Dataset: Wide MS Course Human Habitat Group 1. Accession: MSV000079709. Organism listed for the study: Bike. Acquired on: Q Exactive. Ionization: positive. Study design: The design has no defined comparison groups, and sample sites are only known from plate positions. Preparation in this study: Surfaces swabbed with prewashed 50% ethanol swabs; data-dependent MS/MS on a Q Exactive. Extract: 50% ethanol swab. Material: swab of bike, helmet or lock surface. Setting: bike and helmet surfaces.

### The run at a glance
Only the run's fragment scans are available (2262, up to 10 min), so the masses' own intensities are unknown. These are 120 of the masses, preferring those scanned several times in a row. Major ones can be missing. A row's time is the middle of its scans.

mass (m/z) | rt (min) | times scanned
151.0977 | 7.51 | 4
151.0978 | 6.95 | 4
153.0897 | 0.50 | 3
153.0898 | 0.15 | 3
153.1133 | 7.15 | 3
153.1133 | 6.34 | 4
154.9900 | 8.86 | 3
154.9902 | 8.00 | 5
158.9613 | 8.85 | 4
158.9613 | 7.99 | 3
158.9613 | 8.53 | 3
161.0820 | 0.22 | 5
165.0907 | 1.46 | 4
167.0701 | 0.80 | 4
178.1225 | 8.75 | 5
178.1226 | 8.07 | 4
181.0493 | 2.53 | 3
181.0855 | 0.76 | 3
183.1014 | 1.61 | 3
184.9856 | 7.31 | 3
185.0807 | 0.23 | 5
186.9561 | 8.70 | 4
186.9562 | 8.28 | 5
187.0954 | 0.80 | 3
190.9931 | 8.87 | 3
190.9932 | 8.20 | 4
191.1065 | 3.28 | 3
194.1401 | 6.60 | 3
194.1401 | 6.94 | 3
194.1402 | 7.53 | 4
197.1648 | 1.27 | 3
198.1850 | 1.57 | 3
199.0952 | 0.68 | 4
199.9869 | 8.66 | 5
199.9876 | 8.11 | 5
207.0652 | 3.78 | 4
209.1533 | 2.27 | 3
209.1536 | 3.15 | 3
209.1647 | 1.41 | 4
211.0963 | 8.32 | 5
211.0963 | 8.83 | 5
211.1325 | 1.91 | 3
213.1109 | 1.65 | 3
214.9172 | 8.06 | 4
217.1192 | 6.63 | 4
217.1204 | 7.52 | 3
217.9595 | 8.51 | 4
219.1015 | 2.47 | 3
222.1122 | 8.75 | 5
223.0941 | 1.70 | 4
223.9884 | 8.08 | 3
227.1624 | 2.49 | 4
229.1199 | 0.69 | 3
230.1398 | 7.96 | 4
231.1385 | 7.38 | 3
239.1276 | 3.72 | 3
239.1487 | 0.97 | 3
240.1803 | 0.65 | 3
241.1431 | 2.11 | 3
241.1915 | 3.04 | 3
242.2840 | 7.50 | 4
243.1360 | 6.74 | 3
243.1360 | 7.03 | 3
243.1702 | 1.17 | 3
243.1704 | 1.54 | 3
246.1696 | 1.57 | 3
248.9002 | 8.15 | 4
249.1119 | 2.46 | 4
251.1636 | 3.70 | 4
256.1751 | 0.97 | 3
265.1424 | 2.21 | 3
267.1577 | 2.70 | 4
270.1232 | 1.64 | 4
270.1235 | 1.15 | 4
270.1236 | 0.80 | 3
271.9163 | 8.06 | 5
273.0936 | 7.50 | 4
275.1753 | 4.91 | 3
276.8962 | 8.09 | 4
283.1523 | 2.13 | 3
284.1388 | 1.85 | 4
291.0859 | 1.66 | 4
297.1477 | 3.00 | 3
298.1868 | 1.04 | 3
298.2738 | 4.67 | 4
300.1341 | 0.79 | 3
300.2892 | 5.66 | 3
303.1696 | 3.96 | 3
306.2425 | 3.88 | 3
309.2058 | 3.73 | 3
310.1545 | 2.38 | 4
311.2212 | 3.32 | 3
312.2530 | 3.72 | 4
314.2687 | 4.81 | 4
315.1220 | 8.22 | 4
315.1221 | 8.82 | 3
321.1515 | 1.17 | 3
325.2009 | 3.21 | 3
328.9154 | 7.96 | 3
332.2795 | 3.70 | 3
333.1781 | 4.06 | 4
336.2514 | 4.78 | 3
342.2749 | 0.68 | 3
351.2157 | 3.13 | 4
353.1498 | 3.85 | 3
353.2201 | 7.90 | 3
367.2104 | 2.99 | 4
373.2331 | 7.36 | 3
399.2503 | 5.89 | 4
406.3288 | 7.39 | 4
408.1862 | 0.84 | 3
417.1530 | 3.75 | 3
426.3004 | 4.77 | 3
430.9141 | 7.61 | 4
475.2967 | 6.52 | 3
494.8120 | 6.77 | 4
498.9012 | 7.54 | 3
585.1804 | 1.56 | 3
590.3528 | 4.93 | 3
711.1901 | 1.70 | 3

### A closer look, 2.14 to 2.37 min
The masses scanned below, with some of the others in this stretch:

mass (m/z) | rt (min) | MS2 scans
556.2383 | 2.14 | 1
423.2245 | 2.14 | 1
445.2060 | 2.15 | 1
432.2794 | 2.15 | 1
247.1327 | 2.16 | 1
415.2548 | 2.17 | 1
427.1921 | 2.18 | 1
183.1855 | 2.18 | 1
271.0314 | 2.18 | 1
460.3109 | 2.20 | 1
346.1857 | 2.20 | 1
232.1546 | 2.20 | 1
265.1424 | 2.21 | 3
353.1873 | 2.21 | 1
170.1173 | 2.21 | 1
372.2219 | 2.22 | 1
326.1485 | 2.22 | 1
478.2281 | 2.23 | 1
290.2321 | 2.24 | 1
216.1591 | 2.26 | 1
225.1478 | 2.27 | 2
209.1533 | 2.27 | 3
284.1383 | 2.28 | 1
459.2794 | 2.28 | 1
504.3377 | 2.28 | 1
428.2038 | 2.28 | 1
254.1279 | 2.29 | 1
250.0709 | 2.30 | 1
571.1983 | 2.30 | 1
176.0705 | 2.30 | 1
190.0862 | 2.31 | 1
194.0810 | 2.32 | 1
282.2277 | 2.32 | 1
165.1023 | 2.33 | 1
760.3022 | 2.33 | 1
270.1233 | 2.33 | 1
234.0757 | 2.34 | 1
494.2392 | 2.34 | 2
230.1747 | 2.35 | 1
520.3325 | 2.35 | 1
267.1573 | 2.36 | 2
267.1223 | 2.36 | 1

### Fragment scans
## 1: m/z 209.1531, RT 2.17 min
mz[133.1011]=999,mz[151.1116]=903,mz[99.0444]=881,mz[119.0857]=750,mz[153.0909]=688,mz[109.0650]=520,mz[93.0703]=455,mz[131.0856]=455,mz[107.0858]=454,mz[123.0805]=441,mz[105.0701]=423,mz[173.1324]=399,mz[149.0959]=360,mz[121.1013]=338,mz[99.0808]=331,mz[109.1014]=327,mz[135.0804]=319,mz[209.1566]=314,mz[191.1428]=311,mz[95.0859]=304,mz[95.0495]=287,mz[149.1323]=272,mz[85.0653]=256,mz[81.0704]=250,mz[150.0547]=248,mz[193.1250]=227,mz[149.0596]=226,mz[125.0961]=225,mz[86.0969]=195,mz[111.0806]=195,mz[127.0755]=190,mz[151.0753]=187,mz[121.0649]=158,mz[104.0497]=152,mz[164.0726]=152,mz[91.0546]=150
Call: Precursor loses H2O to 191.1428, 2 H2O to 173.1324, C4H8 to 153.0909, C2H4O2 to 149.1323. Small ions: 151.1116 C10H15O+, 149.1323 C11H17+, 149.0959 C10H13O+, 135.0804 C9H11O+, 133.1011 C10H13+, 127.0755 C7H11O2+, 125.0961 C8H13O+, 123.0805 C8H11O+, 121.1013 C9H13+, 121.0649 C8H9O+, 119.0857 C9H11+, 111.0806 C7H11O+, 109.1014 C8H13+, 109.0650 C7H9O+, 107.0858 C8H11+, 105.0701 C8H9+, 99.0808 C6H11O+, 99.0444 C5H7O2+, 95.0859 C7H11+, 95.0495 C6H7O+, 93.0703 C7H9+, 91.0546 C7H7+, 86.0969 C5H12N+, 85.0653 C5H9O+, 81.0704 C6H9+. Often a marker: 91.0546 (benzyl or tropylium), 86.0969 (leucine or isoleucine immonium); isomers are possible. No confident formula. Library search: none.

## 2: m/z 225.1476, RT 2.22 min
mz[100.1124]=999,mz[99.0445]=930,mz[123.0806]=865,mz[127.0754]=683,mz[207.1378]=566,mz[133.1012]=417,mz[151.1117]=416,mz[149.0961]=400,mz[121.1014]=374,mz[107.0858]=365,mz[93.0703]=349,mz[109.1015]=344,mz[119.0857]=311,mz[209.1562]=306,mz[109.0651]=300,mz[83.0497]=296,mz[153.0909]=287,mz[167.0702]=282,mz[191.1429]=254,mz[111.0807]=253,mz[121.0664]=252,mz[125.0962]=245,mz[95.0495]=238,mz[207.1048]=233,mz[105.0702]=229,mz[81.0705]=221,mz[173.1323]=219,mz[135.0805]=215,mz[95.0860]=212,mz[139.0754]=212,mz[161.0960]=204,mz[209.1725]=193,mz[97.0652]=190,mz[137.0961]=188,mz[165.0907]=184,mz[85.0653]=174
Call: Likely formula C13H20O3 ([M+H]+, ion C13H21O3+). (p = 0.85).
Fragment ions:
207.1378 = C13H19O2+ loss of H2O
167.0702 = C9H11O3+ loss of C4H10
165.0907 = C10H13O2+ loss of C3H8O
161.0960 = C11H13O+
153.0909 = C9H13O2+ loss of C4H8O
151.1117 = C10H15O+ loss of C3H6O2
149.0961 = C10H13O+ loss of C3H8O2
139.0754 = C8H11O2+ loss of C5H10O
137.0961 = C9H13O+ loss of C4H8O2
135.0805 = C9H11O+ loss of C4H10O2
133.1012 = C10H13+ loss of C3H8O3
127.0754 = C7H11O2+ loss of C6H10O
125.0962 = C8H13O+
123.0806 = C8H11O+
121.1014 = C9H13+
119.0857 = C9H11+
111.0807 = C7H11O+
109.1015 = C8H13+
109.0651 = C7H9O+
107.0858 = C8H11+
105.0702 = C8H9+
99.0445 = C5H7O2+
97.0652 = C6H9O+
95.0860 = C7H11+
95.0495 = C6H7O+
93.0703 = C7H9+
85.0653 = C5H9O+
83.0497 = C5H7O+
81.0705 = C6H9+

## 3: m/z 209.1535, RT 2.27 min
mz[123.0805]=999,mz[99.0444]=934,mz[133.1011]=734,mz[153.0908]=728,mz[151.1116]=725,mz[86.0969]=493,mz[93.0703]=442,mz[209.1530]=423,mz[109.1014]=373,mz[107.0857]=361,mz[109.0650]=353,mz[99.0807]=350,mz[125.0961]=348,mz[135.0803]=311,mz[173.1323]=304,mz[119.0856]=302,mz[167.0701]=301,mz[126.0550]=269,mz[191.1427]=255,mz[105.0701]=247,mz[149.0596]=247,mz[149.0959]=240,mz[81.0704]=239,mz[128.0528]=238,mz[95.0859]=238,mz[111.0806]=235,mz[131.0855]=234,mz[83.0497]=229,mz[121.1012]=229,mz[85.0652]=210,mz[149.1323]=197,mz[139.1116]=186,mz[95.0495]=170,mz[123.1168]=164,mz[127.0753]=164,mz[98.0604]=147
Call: Precursor loses H2O to 191.1427, 2 H2O to 173.1323, C4H8 to 153.0908, C2H4O2 to 149.1323. Small ions: 151.1116 C10H15O+, 149.1323 C11H17+, 149.0959 C10H13O+, 139.1116 C9H15O+, 135.0803 C9H11O+, 133.1011 C10H13+, 127.0753 C7H11O2+, 125.0961 C8H13O+, 123.1168 C9H15+, 123.0805 C8H11O+, 121.1012 C9H13+, 119.0856 C9H11+, 111.0806 C7H11O+, 109.1014 C8H13+, 109.0650 C7H9O+, 107.0857 C8H11+, 105.0701 C8H9+, 99.0807 C6H11O+, 99.0444 C5H7O2+, 95.0859 C7H11+, 95.0495 C6H7O+, 93.0703 C7H9+, 86.0969 C5H12N+, 85.0652 C5H9O+, 83.0497 C5H7O+, 81.0704 C6H9+. Often a marker: 86.0969 (leucine or isoleucine immonium); isomers are possible. No confident formula. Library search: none.

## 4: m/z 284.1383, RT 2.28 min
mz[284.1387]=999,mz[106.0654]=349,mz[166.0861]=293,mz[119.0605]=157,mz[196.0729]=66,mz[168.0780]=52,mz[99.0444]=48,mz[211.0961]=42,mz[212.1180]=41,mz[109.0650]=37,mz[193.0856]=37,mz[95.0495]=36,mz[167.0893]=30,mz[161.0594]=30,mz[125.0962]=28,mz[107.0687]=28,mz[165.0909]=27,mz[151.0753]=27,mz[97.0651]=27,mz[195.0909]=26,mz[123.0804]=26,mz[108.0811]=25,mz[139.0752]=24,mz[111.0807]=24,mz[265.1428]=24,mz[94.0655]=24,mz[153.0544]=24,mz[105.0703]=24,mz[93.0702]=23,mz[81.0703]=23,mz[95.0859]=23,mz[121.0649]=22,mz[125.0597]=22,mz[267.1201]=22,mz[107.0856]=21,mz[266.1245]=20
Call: Candidate ion formulas, none certain: C16H18N3O2+, score 0.66. Top candidate: [M+H]+ of C16H17N3O2. Assuming C16H18N3O2+: assigned ions: 212.1180 C13H14N3+, 195.0909 C13H11N2+, 166.0861 C9H12NO2+, 165.0909 C10H13O2+, 161.0594 C10H9O2+, 151.0753 C9H11O2+, 139.0752 C8H11O2+, 125.0962 C8H13O+, 125.0597 C7H9O2+, 123.0804 C8H11O+, 119.0605 C7H7N2+, 111.0807 C7H11O+, 109.0650 C7H9O+, 108.0811 C7H10N+, 107.0856 C8H11+, 106.0654 C7H8N+, 105.0703 C8H9+, 99.0444 C5H7O2+, 97.0651 C6H9O+, 95.0859 C7H11+, 95.0495 C6H7O+, 94.0655 C6H8N+, 93.0702 C7H9+, 81.0703 C6H9+. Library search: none.

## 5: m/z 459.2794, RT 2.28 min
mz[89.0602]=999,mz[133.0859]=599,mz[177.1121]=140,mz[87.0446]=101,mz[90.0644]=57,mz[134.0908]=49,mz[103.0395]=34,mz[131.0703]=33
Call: Likely decaethylene glycol, OCCOCCOCCOCCOCCOCCOCCOCCOCCOCCO (C20H42O11, [M+H]+). (p = 0.72). Likely class: Organooxygen compounds.
Fragment ions:
177.1121 = C8H17O4+ (piece *CCOCCOCCOCCO)
133.0859 = C6H13O3+ (piece *CCOCCOCCO)
89.0602 = C4H9O2+ (piece *CCOCCO)
87.0446 = C4H7O2+
Candidates for C20H42O11 [M+H]+, with the chance of each:
decaethylene glycol, OCCOCCOCCOCCOCCOCCOCCOCCOCCOCCO (0.72)
not listed (0.28)

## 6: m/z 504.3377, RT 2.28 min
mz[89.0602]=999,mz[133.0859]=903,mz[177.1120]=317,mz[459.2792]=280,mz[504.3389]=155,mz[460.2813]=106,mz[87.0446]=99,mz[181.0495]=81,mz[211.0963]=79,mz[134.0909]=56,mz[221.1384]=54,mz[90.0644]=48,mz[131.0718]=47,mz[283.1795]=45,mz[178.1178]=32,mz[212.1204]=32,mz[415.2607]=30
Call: Tentatively CCOCCOCCOCCOCCOCCOCCOCCOCCOCCOCCO (C22H46O11, [M+NH4]+). (p = 0.63). Likely class: Organooxygen compounds.
Fragment ions:
504.3389 = C22H50NO11+ (precursor)
459.2792 = C20H43O11+ loss of C2H7N
221.1384 = C10H21O5+
211.0963 = C11H15O4+
181.0495 = C9H9O4+
177.1120 = C8H17O4+
133.0859 = C6H13O3+
89.0602 = C4H9O2+
87.0446 = C4H7O2+
Candidates for C22H46O11 [M+NH4]+, with the chance of each:
CCOCCOCCOCCOCCOCCOCCOCCOCCOCCOCCO (0.63)
OCCOCCOCCOCCOCCCCOCCOCCOCCOCCOCCO (0.03)
not listed (0.34)

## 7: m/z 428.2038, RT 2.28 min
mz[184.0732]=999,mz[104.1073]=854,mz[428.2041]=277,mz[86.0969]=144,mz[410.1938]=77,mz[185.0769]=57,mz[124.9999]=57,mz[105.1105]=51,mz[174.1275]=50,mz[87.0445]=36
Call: Likely the lipid LPC 9:1;O2 (C17H34NO9P, [M+H]+). (p = 0.76).
Fragment ions:
428.2041 = C17H35NO9P+ (precursor)
410.1938 = C17H33NO8P+ loss of H2O
184.0732 = C5H15NO4P+
174.1275 = C12H16N+
124.9999 = C2H6O4P+
104.1073 = C5H14NO+
86.0969 = C5H12N+

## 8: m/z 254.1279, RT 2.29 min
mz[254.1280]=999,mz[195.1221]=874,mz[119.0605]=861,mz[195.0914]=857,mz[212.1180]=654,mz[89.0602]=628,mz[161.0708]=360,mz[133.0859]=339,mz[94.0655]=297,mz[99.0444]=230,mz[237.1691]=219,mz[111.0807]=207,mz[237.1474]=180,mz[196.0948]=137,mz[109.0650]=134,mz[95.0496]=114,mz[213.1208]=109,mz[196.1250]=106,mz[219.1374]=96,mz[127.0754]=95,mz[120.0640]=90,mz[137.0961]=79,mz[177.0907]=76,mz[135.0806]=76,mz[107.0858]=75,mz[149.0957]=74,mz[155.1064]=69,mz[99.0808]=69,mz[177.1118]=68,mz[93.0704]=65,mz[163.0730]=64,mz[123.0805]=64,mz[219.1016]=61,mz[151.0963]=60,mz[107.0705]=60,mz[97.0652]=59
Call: Best ion formula, uncertain: C15H16N3O+. (p = 0.72).
Fragment ions:
254.1280 = C15H16N3O+ (precursor)
212.1180 = C13H14N3+ loss of C2H2O
195.0914 = C13H11N2+ loss of C2H5NO
161.0708 = C9H9N2O+ loss of C6H7N
149.0957 = C10H13O+
137.0961 = C9H13O+
135.0806 = C9H11O+
123.0805 = C8H11O+
119.0605 = C7H7N2+
111.0807 = C7H11O+
109.0650 = C7H9O+
107.0858 = C8H11+
99.0808 = C6H11O+
97.0652 = C6H9O+
95.0496 = C6H7O+
94.0655 = C6H8N+
93.0704 = C7H9+

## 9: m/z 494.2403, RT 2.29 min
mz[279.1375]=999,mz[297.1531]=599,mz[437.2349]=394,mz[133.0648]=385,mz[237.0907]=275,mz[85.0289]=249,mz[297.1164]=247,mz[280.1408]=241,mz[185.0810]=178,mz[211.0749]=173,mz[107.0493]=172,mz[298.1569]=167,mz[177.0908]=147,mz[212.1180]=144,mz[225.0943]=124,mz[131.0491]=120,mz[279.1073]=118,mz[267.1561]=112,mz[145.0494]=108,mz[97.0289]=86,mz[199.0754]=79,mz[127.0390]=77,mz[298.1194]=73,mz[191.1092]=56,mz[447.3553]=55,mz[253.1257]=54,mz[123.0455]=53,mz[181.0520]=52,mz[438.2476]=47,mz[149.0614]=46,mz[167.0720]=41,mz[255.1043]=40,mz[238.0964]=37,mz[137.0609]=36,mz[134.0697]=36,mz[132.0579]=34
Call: Likely formula C25H32O9 ([M+NH4]+, ion C25H36NO9+). (p = 0.87).
Fragment ions:
438.2476 = C23H36NO7+ loss of C2O2
297.1531 = C12H25O8+
279.1073 = C11H19O8+
237.0907 = C16H13O2+
211.0749 = C14H11O2+
199.0754 = C13H11O2+
185.0810 = C9H13O4+
177.0908 = C11H13O2+
145.0494 = C6H9O4+
133.0648 = C9H9O+
131.0491 = C9H7O+
127.0390 = C6H7O3+
107.0493 = C7H7O+
97.0289 = C5H5O2+
85.0289 = C4H5O2+

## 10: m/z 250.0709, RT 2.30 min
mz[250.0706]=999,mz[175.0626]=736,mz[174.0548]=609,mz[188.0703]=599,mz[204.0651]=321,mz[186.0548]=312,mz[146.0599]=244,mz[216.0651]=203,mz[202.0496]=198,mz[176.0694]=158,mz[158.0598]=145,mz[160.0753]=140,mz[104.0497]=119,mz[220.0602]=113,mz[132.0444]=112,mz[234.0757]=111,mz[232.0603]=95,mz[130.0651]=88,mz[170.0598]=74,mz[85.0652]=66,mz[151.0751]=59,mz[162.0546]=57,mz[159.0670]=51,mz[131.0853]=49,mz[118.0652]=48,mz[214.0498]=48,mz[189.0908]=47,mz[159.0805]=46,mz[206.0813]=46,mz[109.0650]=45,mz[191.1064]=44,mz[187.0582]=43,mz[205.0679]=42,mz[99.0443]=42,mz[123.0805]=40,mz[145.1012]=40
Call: Likely formula C12H11NO5 ([M+H]+, ion C12H12NO5+). (p = 0.91).
Fragment ions:
250.0706 = C12H12NO5+ (precursor)
232.0603 = C12H10NO4+ loss of H2O
220.0602 = C11H10NO4+ loss of CH2O
214.0498 = C12H8NO3+ loss of 2 H2O
206.0813 = C11H12NO3+ loss of CO2
204.0651 = C11H10NO3+ loss of CH2O2
202.0496 = C11H8NO3+ loss of CH4O2
188.0703 = C11H10NO2+ loss of CH2O3
186.0548 = C11H8NO2+ loss of CH2O2 + H2O
175.0626 = C10H9NO2+•
174.0548 = C10H8NO2+ loss of C2H4O3
170.0598 = C11H8NO+ loss of CH4O4
162.0546 = C9H8NO2+ loss of C3H4O3
160.0753 = C10H10NO+ loss of C2H2O4
159.0805 = C11H11O+ loss of CHNO4
158.0598 = C10H8NO+ loss of C2H4O4
151.0751 = C9H11O2+ loss of C3HNO3
146.0599 = C9H8NO+
132.0444 = C8H6NO+
131.0853 = C10H11+
130.0651 = C9H8N+
118.0652 = C8H8N+
109.0650 = C7H9O+
104.0497 = C7H6N+
99.0443 = C5H7O2+
Candidates for C12H11NO5 [M+H]+, with the chance of each:
2,3-dihydroxy-3-(4-oxo-1H-quinolin-7-yl)propanoic acid, O=C(O)C(O)C(O)c1ccc2c(=O)cc[nH]c2c1 (0.07)
2,3-dihydroxy-3-(4-oxo-1H-quinolin-8-yl)propanoic acid, O=C(O)C(O)C(O)c1cccc2c(=O)cc[nH]c12 (0.04)
not listed (0.89)

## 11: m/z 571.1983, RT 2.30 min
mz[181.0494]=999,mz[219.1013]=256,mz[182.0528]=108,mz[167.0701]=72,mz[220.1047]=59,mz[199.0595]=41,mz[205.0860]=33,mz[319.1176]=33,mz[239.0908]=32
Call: Likely formula C26H34O14 ([M+H]+, ion C26H35O14+). (p = 0.88).
Fragment ions:
219.1013 = C13H15O3+
199.0595 = C9H11O5+
181.0494 = C9H9O4+
167.0701 = C9H11O3+

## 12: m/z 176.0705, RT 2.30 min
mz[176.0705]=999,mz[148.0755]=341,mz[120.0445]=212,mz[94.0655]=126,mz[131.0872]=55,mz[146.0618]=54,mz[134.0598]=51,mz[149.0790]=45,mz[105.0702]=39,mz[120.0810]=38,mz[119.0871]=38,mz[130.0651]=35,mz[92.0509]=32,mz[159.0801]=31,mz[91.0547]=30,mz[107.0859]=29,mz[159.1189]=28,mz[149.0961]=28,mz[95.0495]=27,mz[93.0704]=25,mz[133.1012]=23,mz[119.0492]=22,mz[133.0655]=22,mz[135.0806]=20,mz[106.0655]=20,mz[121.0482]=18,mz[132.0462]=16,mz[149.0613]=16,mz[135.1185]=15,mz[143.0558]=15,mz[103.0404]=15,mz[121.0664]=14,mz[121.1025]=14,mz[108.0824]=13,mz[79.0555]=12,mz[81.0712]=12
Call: Composition C10H10NO2+; not identified further. (p = 1.00).
Fragment ions:
176.0705 = C10H10NO2+ (precursor)
148.0755 = C9H10NO+ loss of CO
134.0598 = C8H8NO+ loss of C2H2O
133.0655 = C9H9O+ loss of HNCO
130.0651 = C9H8N+ loss of CH2O2
120.0810 = C8H10N+ loss of C2O2
120.0445 = C7H6NO+ loss of C3H4O
119.0492 = C8H7O+ loss of C2H3NO
106.0655 = C7H8N+ loss of C3H2O2
105.0702 = C8H9+ loss of C2HNO2
95.0495 = C6H7O+ loss of C4H3NO
94.0655 = C6H8N+ loss of C4H2O2
93.0704 = C7H9+ loss of C3HNO2
91.0547 = C7H7+ loss of C3H3NO2

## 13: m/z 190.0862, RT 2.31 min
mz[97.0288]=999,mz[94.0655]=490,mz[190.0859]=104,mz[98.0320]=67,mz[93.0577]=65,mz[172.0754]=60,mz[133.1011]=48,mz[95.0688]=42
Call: Likely formula C11H11NO2 ([M+H]+, ion C11H12NO2+). (p = 0.76).
Fragment ions:
190.0859 = C11H12NO2+ (precursor)
172.0754 = C11H10NO+ loss of H2O
97.0288 = C5H5O2+ loss of C6H7N
94.0655 = C6H8N+ loss of C5H4O2

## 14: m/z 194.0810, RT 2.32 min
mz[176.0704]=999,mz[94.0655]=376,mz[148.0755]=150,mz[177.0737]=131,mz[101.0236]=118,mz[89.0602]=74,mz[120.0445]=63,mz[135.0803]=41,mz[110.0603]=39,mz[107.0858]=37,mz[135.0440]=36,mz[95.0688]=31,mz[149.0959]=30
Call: Tentatively 4-Anilino-4-oxobutanoic acid, O=C(O)CCC(=O)Nc1ccccc1 (C10H11NO3, [M+H]+). (p = 0.68).
Fragment ions:
176.0704 = C10H10NO2+ loss of H2O
148.0755 = C9H10NO+ loss of CH2O2
135.0803 = C9H11O+ loss of CHNO2
120.0445 = C7H6NO+ loss of C3H6O2
101.0236 = C4H5O3+ loss of C6H7N
94.0655 = C6H8N+
89.0602 = C4H9O2+
Candidates for C10H11NO3 [M+H]+, with the chance of each:
4-Anilino-4-oxobutanoic acid, O=C(O)CCC(=O)Nc1ccccc1 (0.68)
4-(azepin-1-yl)-4-oxobutanoic acid, O=C(O)CCC(=O)N1C=CC=CC=C1 (0.10)
not listed (0.22)

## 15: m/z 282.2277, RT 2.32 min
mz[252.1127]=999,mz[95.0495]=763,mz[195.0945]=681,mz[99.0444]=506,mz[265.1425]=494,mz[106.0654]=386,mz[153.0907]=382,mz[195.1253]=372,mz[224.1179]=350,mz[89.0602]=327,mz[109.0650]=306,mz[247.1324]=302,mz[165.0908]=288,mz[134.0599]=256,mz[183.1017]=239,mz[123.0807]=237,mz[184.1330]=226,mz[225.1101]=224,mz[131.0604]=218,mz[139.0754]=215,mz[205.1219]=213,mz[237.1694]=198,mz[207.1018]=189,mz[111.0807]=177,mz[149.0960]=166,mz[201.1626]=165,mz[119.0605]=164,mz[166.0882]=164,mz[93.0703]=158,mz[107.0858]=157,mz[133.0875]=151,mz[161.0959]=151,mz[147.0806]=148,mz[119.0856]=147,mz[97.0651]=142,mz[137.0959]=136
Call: Precursor loses C2H7N to 237.1694. No confident formula. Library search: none.

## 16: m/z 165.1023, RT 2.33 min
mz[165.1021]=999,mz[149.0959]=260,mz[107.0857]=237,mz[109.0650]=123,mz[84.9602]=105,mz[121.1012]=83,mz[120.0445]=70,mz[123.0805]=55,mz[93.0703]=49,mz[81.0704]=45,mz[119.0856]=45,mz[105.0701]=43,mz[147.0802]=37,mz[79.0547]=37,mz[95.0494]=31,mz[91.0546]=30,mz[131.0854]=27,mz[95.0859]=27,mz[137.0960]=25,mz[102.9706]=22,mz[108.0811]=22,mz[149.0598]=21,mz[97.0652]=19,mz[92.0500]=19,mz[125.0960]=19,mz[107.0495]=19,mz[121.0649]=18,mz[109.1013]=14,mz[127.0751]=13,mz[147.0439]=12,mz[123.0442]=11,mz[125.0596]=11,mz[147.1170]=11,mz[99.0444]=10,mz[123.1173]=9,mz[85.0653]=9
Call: Likely formula C9H12N2O ([M+H]+, ion C9H13N2O+). (p = 0.78).
Fragment ions:
165.1021 = C9H13N2O+ (precursor)
125.0960 = C8H13O+ loss of CN2
123.0805 = C8H11O+ loss of CH2N2
121.0649 = C8H9O+ loss of CH4N2
120.0445 = C7H6NO+ loss of C2H7N
109.1013 = C8H13+ loss of CN2O
109.0650 = C7H9O+ loss of C2H4N2
108.0811 = C7H10N+ loss of C2H3NO
107.0857 = C8H11+ loss of CH2N2O
107.0495 = C7H7O+ loss of C2H6N2
105.0701 = C8H9+ loss of CH4N2O
97.0652 = C6H9O+ loss of C3H4N2
95.0859 = C7H11+ loss of C2H2N2O
95.0494 = C6H7O+ loss of C3H6N2
93.0703 = C7H9+ loss of C2H4N2O
92.0500 = C6H6N+ loss of C3H7NO
91.0546 = C7H7+ loss of C2H6N2O
81.0704 = C6H9+ loss of C3H4N2O
79.0547 = C6H7+ loss of C3H6N2O
Candidates for C9H12N2O [M+H]+, with the chance of each:
Fenuron, CN(C)C(=O)Nc1ccccc1 (0.14)
not listed (0.86)

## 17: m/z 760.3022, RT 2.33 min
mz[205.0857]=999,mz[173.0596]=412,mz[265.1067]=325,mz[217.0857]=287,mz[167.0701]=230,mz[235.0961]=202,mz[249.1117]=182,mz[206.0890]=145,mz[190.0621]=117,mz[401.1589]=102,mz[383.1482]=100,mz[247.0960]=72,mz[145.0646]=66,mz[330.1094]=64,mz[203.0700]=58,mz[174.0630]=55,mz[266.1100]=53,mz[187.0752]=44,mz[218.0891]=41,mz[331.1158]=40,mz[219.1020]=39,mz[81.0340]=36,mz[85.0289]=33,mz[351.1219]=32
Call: Level 2: Eleutheroside E | C34H46O18 | [M+NH4]+ | COc1cc(C2OCC3C(c4cc(OC)c(OC5OC(CO)C(O)C(O)C5O)c(OC)c4)OCC23)cc(OC)c1OC1OC(CO)C(O)C(O)C1O Regioisomers cannot be ruled out by MS2. Belongs to Lignan glycosides.
Fragment ions:
401.1589 = C22H25O7+
383.1482 = C22H23O6+
351.1219 = C21H19O5+
265.1067 = C14H17O5+
247.0960 = C14H15O4+
235.0961 = C13H15O4+
219.1020 = C13H15O3+
217.0857 = C13H13O3+
205.0857 = C12H13O3+
203.0700 = C12H11O3+
190.0621 = C11H10O3+•
187.0752 = C12H11O2+
173.0596 = C11H9O2+
167.0701 = C9H11O3+
145.0646 = C10H9O+
85.0289 = C4H5O2+
81.0340 = C5H5O+

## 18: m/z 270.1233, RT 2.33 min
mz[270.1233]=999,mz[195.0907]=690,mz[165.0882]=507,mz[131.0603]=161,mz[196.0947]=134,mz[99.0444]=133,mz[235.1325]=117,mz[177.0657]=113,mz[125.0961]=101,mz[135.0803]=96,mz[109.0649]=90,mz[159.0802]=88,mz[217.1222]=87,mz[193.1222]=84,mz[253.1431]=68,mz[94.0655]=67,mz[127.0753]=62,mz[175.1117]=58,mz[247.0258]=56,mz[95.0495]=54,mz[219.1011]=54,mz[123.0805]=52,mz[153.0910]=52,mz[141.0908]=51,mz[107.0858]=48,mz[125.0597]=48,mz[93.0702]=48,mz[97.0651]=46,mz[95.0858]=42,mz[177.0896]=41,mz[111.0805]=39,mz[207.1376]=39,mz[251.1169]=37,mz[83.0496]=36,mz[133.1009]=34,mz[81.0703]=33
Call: Likely formula C15H15N3O2 ([M+H]+, ion C15H16N3O2+). (p = 0.79).
Fragment ions:
270.1233 = C15H16N3O2+ (precursor)
195.0907 = C13H11N2+ loss of C2H5NO2
177.0657 = C9H9N2O2+ loss of C6H7N
175.1117 = C12H15O+ loss of C3HN3O
159.0802 = C11H11O+
153.0910 = C9H13O2+
135.0803 = C9H11O+
133.1009 = C10H13+
131.0603 = C8H7N2+
127.0753 = C7H11O2+
125.0597 = C7H9O2+
123.0805 = C8H11O+
111.0805 = C7H11O+
109.0649 = C7H9O+
107.0858 = C8H11+
99.0444 = C5H7O2+
97.0651 = C6H9O+
95.0858 = C7H11+
95.0495 = C6H7O+
94.0655 = C6H8N+
93.0702 = C7H9+
83.0496 = C5H7O+
81.0703 = C6H9+
Candidates for C15H15N3O2 [M+H]+, with the chance of each:
2-(dianilinomethylideneamino)acetic acid, O=C(O)CN=C(Nc1ccccc1)Nc1ccccc1 (0.11)
not listed (0.89)

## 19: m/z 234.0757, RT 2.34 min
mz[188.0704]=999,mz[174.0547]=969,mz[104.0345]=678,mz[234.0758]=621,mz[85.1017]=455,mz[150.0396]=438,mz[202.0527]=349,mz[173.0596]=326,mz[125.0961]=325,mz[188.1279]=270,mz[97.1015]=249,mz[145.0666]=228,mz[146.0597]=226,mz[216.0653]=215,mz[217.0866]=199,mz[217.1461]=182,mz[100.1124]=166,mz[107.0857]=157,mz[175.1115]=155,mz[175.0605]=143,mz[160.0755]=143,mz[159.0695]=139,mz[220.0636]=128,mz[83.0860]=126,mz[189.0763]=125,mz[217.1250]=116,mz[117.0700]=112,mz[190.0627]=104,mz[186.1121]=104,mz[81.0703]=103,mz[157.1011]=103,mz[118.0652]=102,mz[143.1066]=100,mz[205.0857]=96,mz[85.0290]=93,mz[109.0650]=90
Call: Likely formula C12H11NO4 ([M+H]+, ion C12H12NO4+).

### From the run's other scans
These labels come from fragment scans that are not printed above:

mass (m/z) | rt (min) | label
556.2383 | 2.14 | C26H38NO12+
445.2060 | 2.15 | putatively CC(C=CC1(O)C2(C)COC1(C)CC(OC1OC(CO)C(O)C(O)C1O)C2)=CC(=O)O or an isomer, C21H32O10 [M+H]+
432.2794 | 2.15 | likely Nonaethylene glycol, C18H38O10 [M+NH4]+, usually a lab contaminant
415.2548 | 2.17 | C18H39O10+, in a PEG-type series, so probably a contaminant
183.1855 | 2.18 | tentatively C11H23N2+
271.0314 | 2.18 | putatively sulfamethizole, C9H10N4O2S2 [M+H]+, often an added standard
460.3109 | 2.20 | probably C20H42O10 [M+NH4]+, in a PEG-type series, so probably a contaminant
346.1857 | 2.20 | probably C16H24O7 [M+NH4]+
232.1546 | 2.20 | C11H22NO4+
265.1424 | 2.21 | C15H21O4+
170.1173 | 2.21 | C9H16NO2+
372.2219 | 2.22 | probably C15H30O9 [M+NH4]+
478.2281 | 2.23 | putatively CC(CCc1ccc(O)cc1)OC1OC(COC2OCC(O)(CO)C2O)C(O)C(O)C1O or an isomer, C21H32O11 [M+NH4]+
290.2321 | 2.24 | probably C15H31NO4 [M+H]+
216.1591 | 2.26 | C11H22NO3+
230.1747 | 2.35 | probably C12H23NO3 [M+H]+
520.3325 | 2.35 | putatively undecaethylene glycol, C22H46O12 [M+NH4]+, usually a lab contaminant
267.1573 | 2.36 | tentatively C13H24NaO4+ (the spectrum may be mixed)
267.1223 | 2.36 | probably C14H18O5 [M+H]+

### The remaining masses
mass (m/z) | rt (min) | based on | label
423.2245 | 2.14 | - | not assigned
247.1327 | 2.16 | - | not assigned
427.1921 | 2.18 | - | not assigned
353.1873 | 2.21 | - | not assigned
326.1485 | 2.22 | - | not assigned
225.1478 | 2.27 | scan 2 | probably C13H20O3 [M+H]+
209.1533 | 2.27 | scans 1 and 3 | not assigned
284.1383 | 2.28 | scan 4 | not assigned
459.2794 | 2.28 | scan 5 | likely decaethylene glycol, C20H42O11 [M+H]+, usually a lab contaminant
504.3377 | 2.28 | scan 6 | tentatively CCOCCOCCOCCOCCOCCOCCOCCOCCOCCOCCO, C22H46O11 [M+NH4]+, usually a lab contaminant
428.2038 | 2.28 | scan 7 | likely LPC 9:1;O2, C17H34NO9P [M+H]+
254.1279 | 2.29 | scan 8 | tentatively C15H16N3O+
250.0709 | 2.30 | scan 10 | probably C12H11NO5 [M+H]+
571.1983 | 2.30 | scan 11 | probably C26H34O14 [M+H]+
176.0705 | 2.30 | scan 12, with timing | probably [M+H-H2O]+ of the molecule that gives 194.0810 (tentatively 4-Anilino-4-oxobutanoic acid)
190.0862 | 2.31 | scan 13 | probably C11H11NO2 [M+H]+
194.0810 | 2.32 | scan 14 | tentatively 4-Anilino-4-oxobutanoic acid, C10H11NO3 [M+H]+
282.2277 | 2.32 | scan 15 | not assigned
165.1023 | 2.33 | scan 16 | probably C9H12N2O [M+H]+
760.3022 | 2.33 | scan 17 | putatively Eleutheroside E or an isomer, C34H46O18 [M+NH4]+
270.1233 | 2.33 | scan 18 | probably C15H15N3O2 [M+H]+
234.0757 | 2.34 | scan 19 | probably C12H11NO4 [M+H]+
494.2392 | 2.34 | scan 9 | probably C25H32O9 [M+NH4]+

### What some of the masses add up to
- At 2.32 min, 2 masses probably come from one molecule, tentatively 4-Anilino-4-oxobutanoic acid (C10H11NO3): 194.0810 [M+H]+ and 176.0705 [M+H-H2O]+.